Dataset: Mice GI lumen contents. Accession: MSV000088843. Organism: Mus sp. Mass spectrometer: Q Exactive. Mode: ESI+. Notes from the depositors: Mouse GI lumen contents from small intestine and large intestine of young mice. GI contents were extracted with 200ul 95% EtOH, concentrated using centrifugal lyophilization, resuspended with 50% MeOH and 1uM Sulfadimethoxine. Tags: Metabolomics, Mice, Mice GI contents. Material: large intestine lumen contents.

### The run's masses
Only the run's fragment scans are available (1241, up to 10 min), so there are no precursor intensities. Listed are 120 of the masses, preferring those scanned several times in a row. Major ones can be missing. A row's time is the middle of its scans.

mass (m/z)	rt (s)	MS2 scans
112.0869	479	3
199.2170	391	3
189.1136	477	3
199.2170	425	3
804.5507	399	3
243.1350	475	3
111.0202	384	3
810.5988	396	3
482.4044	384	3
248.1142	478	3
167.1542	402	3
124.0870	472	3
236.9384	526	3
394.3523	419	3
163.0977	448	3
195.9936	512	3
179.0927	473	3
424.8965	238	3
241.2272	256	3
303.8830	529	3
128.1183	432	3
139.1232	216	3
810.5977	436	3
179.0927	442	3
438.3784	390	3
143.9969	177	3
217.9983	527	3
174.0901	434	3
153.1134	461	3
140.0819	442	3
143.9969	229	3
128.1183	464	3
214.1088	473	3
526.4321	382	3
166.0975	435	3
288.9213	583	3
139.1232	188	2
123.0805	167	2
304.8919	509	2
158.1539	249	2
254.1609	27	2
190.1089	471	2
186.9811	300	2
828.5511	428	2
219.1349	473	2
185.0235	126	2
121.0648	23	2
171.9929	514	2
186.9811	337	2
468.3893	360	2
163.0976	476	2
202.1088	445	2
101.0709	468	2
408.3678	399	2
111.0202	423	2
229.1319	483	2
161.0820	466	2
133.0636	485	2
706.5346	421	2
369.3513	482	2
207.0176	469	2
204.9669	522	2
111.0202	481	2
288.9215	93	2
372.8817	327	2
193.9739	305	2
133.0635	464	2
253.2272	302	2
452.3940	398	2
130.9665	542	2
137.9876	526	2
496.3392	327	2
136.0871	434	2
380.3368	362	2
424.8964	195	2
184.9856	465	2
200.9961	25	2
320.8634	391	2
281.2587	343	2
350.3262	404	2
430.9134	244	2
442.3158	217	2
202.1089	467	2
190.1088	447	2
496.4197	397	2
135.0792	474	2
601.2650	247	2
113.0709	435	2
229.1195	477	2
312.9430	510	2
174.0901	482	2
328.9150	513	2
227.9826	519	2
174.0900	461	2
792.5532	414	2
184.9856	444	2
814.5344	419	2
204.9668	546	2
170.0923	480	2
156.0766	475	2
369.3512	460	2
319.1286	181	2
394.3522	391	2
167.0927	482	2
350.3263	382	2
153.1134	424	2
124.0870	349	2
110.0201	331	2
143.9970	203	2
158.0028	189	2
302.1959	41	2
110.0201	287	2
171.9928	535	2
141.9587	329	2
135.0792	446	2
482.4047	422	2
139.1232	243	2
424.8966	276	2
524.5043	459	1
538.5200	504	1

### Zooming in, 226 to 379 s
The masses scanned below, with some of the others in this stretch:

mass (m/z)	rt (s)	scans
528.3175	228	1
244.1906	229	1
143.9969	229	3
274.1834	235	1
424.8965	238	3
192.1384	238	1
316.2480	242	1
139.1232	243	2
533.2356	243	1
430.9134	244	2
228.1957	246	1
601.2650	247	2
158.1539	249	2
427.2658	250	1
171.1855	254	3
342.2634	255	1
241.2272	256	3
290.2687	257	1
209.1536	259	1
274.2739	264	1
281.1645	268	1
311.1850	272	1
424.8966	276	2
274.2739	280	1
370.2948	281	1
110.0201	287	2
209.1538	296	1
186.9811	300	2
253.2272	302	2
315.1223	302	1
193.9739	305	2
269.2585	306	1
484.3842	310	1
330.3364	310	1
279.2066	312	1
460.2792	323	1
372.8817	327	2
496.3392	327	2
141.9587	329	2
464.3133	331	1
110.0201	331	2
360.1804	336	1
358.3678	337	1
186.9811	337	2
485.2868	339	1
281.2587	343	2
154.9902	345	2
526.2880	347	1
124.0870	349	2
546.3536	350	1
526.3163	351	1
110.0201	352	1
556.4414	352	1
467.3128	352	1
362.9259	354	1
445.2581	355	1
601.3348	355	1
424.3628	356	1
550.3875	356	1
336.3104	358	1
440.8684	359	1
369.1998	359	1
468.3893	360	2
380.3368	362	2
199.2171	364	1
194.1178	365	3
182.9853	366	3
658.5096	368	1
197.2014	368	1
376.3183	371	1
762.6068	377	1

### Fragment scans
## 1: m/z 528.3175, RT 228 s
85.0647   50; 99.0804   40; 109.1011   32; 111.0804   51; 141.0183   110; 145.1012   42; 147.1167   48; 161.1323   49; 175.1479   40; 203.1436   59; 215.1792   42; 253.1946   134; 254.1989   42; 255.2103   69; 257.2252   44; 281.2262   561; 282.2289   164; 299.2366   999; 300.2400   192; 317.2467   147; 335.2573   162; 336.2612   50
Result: Assigned product ions: 335.2573 C21H35O3+, 299.2366 C21H31O+, 281.2262 C21H29+. Ion C27H46NO9+, likely [M+NH4]+ of C27H42O9; structure open. Confidence 0.94. Class: Steroids and steroid derivatives.

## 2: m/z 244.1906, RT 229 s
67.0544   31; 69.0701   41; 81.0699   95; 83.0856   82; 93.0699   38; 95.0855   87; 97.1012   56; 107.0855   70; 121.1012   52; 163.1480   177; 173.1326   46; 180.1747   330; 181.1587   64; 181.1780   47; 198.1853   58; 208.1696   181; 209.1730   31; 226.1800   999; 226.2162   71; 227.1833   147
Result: Peaks explained: 226.1800 C13H24NO2+, 208.1696 C13H22NO+, 180.1747 C12H22N+, 163.1480 C12H19+, 95.0855 C7H11+, 81.0699 C6H9+. Ion C13H26NO3+, likely [M+H]+ of C13H25NO3; structure open. Confidence 0.98. Class: Fatty Acyls.
Structure candidates for C13H25NO3 [M+H]+, most likely first: 13-amino-13-oxotridecanoic acid, NC(=O)CCCCCCCCCCCC(=O)O (in silico) (0.21) | something else (0.79)

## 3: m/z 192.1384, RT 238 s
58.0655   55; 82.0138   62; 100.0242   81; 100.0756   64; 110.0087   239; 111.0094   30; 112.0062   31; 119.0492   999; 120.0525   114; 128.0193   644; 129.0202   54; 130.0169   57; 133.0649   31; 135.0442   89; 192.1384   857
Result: Peaks explained: 119.0492 C8H7O+, 100.0756 C5H10NO+, 58.0655 C3H8N+. Ion formula C12H18NO+; adduct and structure open. Confidence 1.00. Class: Benzene and substituted derivatives.

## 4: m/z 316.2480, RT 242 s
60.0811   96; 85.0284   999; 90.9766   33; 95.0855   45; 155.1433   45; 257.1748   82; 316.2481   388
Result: Neutral losses: C3H9N (trimethylamine) to 257.1748. Marker ions: 85.0284 acylcarnitine marker, 60.0811 protonated trimethylamine. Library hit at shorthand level: CAR 10:0 | C17H33NO4 | [M+H]+. Branching and the place of the chain on the backbone are not determined. Class: acylcarnitine.

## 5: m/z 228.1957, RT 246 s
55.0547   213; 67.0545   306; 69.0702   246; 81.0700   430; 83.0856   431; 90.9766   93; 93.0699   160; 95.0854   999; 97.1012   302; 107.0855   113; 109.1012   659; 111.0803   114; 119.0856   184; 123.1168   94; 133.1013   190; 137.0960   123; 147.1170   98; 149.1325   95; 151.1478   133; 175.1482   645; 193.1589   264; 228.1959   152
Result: Assigned ions: 109.1012 C8H13+, 95.0854 C7H11+. Ion formula C13H26NO2+; adduct and structure open. Confidence 1.00. Class: Fatty Acyls.

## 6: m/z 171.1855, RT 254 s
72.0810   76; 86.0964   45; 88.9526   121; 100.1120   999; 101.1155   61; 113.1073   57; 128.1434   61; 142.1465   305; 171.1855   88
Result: Peaks explained: 100.1120 C6H14N+, 72.0810 C4H10N+. Ion C10H23N2+, likely [M+H]+ of C10H22N2; structure open. Confidence 0.89.
Structure candidates for C10H22N2 [M+H]+, most likely first: N,N,N',N'-tetraethylethene-1,2-diamine, CCN(C=CN(CC)CC)CC (0.17) | something else (0.83)

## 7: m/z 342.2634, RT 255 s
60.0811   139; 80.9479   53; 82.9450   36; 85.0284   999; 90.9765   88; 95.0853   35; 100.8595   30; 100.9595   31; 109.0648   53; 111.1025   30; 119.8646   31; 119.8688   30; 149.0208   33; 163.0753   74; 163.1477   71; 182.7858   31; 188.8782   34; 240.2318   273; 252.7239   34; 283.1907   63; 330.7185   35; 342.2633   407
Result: Peaks explained: 240.2318 C15H30NO+, 163.0753 C10H11O2+, 85.0284 C4H5O2+, 60.0811 C3H10N+. CAR 12:1, C19H35NO4, [M+H]+; acylcarnitine by its class-specific fragments.

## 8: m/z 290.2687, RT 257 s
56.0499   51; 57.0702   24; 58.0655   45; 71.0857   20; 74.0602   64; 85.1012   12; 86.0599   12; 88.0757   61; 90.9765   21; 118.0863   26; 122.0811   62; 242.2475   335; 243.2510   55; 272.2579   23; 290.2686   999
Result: Fragment formulas: 242.2475 C15H32NO+, 122.0811 C4H12NO3+, 88.0757 C4H10NO+, 74.0602 C3H8NO+. Ion formula C16H36NO3+; adduct and structure open. Confidence 0.99. Class: Organonitrogen compounds.

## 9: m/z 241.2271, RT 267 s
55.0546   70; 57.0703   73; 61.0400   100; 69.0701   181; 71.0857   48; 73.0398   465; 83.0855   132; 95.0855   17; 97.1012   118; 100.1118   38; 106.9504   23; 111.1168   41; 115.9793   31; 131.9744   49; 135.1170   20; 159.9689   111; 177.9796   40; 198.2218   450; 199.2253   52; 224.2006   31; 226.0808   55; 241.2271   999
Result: Fragment formulas: 198.2218 C13H28N+, 97.1012 C7H13+, 83.0855 C6H11+, 73.0398 C2H5N2O+, 69.0701 C5H9+, 57.0703 C4H9+. Ion C14H29N2O+, likely [M+H]+ of C14H28N2O; structure open. Confidence 0.90.
Structure candidates for C14H28N2O [M+H]+, most likely first: 5,5-dipentyl-1,3-diazinan-2-one, CCCCCC1(CCCCC)CNC(=O)NC1 (0.08) | 4-undecylimidazolidin-2-one, CCCCCCCCCCCC1CNC(=O)N1 (0.08) | something else (0.84)

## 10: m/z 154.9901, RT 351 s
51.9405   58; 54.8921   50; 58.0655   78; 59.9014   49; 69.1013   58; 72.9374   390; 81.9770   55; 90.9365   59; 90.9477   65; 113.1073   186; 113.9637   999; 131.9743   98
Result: Reads as inorganic or metal-containing ion. Confidence 0.80.

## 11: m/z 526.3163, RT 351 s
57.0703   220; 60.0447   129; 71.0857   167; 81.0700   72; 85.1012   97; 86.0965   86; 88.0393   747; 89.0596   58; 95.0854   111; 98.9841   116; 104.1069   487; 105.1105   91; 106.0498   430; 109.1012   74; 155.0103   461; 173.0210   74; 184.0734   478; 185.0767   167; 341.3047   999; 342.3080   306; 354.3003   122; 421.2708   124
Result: Assigned ions: 341.3047 C21H41O3+, 104.1069 C5H14NO+, 88.0393 C3H6NO2+. A weak lead: LPS 18:0, C24H48NO9P, [M+H]+. Confidence 0.92.

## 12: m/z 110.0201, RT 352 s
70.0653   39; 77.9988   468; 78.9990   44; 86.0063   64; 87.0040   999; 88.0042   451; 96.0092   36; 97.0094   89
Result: Reads as inorganic or metal-containing ion. This scan alone may not settle the call. Confidence 0.89.

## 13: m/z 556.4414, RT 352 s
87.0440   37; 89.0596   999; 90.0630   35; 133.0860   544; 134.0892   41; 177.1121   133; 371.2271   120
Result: Assigned product ions: 371.2271 C16H35O9+, 177.1121 C8H17O4+, 133.0860 C6H13O3+, 89.0596 C4H9O2+. Likely Octaethylene glycol monododecyl ether, CCCCCCCCCCCCOCCOCCOCCOCCOCCOCCOCCOCCO or a close isomer (C28H58O9, [M+NH4]+). Confidence 0.74. Class: Organooxygen compounds.

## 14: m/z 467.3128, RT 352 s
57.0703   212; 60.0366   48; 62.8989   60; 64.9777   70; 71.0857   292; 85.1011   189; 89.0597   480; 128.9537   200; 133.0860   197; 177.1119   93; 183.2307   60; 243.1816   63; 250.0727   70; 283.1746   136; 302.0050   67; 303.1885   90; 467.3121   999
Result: Assigned product ions: 89.0597 C4H9O2+, 71.0857 C5H11+. Best ion formula, uncertain: C23H48O7P+. Confidence 0.53.
Structure candidates for C23H47O7P [M+H]+, most likely first: CCCCCCCCCCCCCCCCCCOCC(COP(=O)(O)C(=O)O)OC (0.39) | [(2R)-2-methoxy-3-octadecoxypropoxy]carbonylphosphonic acid, CCCCCCCCCCCCCCCCCCOCC(COC(=O)P(=O)(O)O)OC (0.03) | something else (0.58)

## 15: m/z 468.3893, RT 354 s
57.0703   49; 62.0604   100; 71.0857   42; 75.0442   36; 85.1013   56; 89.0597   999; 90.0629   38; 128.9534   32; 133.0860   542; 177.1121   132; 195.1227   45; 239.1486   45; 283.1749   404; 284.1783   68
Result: Fragments: 283.1749 C12H27O7+, 239.1486 C10H23O6+, 195.1227 C8H19O5+, 85.1013 C6H13+, 71.0857 C5H11+, 57.0703 C4H9+. Ion C24H54NO7+, likely [M+NH4]+ of C24H50O7; structure open. Confidence 0.88. Class: Organooxygen compounds.
Structure candidates for C24H50O7 [M+NH4]+, most likely first: Hexaethylene glycol monododecyl ether, CCCCCCCCCCCCOCCOCCOCCOCCOCCOCCO (0.15) | CCCCCCCCCCC(C)OCCOCCOCCOCCOCCOCCO (in silico) (0.05) | CCCCCCCC(CCCC)OCCOCCOCCOCCOCCOCCO (0.04) | something else (0.76)

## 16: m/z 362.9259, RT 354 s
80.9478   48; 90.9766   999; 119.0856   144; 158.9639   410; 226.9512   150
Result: Reads as salt cluster ion. Confidence 0.80.

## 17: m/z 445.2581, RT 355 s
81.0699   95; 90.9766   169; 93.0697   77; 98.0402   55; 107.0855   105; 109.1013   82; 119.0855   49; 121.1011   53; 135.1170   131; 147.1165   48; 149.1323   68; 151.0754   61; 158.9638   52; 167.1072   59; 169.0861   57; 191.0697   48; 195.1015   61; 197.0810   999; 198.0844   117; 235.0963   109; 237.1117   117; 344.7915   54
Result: Fragments: 197.0810 C10H13O4+, 135.1170 C10H15+. Best ion formula, uncertain: C26H37O6+. Confidence 0.87.

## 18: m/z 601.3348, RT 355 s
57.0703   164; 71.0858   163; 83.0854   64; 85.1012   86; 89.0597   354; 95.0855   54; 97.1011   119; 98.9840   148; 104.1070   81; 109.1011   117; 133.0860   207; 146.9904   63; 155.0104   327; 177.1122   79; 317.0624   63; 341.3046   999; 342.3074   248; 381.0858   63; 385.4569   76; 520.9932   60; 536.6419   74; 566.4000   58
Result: Assigned product ions: 341.3046 C21H41O3+, 89.0597 C4H9O2+. A weak lead: LPI 18:0, C27H53O12P, [M+H]+. Confidence 0.70.

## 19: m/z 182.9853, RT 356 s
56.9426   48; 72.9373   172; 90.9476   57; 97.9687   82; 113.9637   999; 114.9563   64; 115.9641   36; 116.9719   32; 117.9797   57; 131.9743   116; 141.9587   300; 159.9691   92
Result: Reads as inorganic or metal-containing ion. Confidence 0.80.

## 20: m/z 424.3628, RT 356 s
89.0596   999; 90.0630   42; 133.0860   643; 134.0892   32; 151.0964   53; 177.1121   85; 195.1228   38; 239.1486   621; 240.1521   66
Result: Assigned product ions: 239.1486 C10H23O6+, 151.0964 C6H15O4+. Likely Laureth-5, CCCCCCCCCCCCOCCOCCOCCOCCOCCO or a close isomer (C22H46O6, [M+NH4]+). Confidence 0.78. Class: Organooxygen compounds.
Structure candidates for C22H46O6 [M+NH4]+, most likely first: Laureth-5, CCCCCCCCCCCCOCCOCCOCCOCCOCCO (0.49) | CCCCCCCCCCC(C)OCCOCCOCCOCCOCCO (0.17) | CCCCCCCCCC(CC)OCCOCCOCCOCCOCCO (0.09) | CCCCCCCC(CCCC)OCCOCCOCCOCCOCCO (0.04) | something else (0.21)

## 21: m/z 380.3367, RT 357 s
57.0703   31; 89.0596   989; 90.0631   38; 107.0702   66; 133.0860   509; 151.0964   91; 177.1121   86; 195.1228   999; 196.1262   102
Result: Fragment formulas: 195.1228 C8H19O5+, 151.0964 C6H15O4+, 107.0702 C4H11O3+. Tentatively 3,6,9,12-Tetraoxatetracosan-1-ol, CCCCCCCCCCCCOCCOCCOCCOCCO or a related isomer (C20H42O5, [M+NH4]+). Confidence 0.69. Class: Organooxygen compounds.

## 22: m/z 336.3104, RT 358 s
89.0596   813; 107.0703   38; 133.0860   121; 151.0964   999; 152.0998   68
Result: Likely Triethylene Glycol Monododecyl Ether, CCCCCCCCCCCCOCCOCCOCCO or a close isomer (C18H38O4, [M+NH4]+). Confidence 0.78. Class: Organooxygen compounds.

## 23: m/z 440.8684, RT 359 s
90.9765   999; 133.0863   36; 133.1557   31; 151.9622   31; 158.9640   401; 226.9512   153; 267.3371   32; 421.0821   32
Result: Reads as inorganic or metal-containing ion. Confidence 0.80.

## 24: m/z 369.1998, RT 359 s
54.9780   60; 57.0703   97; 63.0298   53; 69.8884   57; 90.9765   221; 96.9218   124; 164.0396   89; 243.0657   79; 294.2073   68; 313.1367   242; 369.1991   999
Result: Precursor loses C4H8 to 313.1367. Small ions: 57.0703 C4H9+.

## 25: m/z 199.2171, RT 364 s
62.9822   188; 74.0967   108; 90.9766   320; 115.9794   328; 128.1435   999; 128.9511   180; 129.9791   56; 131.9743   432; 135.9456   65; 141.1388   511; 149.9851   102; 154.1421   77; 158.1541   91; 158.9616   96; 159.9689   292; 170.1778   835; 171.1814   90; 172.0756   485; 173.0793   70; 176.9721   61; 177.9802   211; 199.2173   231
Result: Small ions: 141.1388 C8H17N2+, 128.1435 C8H18N+, 74.0967 C4H12N+. Tentative formulas, best first: C12H27N2+ 0.08.

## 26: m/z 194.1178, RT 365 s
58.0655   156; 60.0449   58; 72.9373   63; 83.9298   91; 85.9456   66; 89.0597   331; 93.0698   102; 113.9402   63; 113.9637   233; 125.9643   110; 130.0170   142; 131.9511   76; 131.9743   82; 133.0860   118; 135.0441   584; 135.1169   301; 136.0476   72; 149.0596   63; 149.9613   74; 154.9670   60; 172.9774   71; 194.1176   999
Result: Precursor loses C2H7N to 149.0596, C3H9N to 135.0441. Best ion formula, uncertain: C11H16NO2+. This scan alone may not settle the call. Confidence 0.78.
Structure candidates, most likely first: (3-carboxyphenyl)methyl-trimethylazanium, C[N+](C)(C)Cc1cccc(C(=O)O)c1 as [M]+ (0.24) | (4-carboxyphenyl)methyl-trimethylazanium, C[N+](C)(C)Cc1ccc(C(=O)O)cc1 as [M]+ (0.13) | 1,3-Benzodioxolylbutanamine, CCC(N)Cc1ccc2c(c1)OCO2 as [M+H]+ (0.05) | something else (0.58)

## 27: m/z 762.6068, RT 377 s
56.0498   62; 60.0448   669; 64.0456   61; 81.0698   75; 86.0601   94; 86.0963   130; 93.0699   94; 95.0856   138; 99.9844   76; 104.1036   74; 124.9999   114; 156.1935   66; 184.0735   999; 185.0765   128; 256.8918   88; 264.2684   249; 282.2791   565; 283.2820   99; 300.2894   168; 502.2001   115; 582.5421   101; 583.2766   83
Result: Precursor loses C6H12O6 to 582.5421. Small ions: 95.0856 C7H11+, 93.0699 C7H9+, 86.0963 C5H12N+, 86.0601 C4H8NO+, 60.0448 C2H6NO+.

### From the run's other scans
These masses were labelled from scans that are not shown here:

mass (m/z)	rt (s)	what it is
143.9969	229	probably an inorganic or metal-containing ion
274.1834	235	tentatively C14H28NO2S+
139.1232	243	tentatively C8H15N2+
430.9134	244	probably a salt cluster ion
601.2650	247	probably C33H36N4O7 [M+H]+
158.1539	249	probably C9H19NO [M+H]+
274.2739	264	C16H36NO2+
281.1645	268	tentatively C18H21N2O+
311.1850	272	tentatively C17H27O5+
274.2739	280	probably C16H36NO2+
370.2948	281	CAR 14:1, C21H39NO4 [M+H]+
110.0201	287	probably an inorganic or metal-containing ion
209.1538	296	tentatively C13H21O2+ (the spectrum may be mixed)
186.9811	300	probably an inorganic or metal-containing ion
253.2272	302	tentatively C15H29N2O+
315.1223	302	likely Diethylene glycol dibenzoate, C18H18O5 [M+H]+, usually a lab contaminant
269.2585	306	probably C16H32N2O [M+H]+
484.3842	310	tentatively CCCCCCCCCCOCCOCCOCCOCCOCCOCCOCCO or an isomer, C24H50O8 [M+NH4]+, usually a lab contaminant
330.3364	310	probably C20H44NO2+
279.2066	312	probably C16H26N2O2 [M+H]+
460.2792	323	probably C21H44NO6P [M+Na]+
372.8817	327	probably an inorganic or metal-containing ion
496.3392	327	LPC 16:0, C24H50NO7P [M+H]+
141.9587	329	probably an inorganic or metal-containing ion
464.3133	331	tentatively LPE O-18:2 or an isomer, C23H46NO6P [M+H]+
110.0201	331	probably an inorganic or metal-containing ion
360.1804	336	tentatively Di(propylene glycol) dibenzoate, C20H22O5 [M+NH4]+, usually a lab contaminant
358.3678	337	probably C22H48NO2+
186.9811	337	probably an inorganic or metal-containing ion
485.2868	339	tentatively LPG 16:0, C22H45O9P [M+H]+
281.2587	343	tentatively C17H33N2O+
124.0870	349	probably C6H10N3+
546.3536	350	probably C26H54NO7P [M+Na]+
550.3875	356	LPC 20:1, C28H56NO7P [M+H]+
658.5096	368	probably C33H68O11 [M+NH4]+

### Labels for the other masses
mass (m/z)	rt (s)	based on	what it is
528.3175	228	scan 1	probably C27H42O9 [M+NH4]+
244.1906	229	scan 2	probably C13H25NO3 [M+H]+
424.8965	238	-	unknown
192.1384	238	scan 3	C12H18NO+
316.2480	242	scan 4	putatively CAR 10:0, C17H33NO4 [M+H]+
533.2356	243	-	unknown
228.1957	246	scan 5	C13H26NO2+
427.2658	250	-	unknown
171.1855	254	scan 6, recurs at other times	probably C10H22N2 [M+H]+ (perhaps background, or a peak's tail)
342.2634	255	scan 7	CAR 12:1, C19H35NO4 [M+H]+
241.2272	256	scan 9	probably C14H28N2O [M+H]+
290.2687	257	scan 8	C16H36NO3+
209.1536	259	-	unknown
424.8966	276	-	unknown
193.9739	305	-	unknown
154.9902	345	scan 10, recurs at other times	probably an inorganic or metal-containing ion (perhaps background, or a peak's tail)
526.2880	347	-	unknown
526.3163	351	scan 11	tentatively LPS 18:0, C24H48NO9P [M+H]+
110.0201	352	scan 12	probably an inorganic or metal-containing ion
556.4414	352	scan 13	likely Octaethylene glycol monododecyl ether or an isomer, C28H58O9 [M+NH4]+, usually a lab contaminant
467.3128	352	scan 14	tentatively C23H48O7P+
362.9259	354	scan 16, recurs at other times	probably a salt cluster ion (perhaps background, or a peak's tail)
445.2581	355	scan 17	tentatively C26H37O6+
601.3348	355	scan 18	tentatively LPI 18:0, C27H53O12P [M+H]+
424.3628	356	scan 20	likely Laureth-5 or an isomer, C22H46O6 [M+NH4]+, usually a lab contaminant
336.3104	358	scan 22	likely Triethylene Glycol Monododecyl Ether or an isomer, C18H38O4 [M+NH4]+, usually a lab contaminant
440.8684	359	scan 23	probably an inorganic or metal-containing ion
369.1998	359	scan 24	unknown
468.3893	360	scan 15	probably C24H50O7 [M+NH4]+, in a PEG-type series, so probably a contaminant
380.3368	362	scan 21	tentatively 3,6,9,12-Tetraoxatetracosan-1-ol or an isomer, C20H42O5 [M+NH4]+, usually a lab contaminant
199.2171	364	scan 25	unknown
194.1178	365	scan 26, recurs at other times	tentatively C11H16NO2+ (perhaps background, or a peak's tail)
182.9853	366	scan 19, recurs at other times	probably an inorganic or metal-containing ion (perhaps background, or a peak's tail)
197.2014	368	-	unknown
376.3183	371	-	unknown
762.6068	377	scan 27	unknown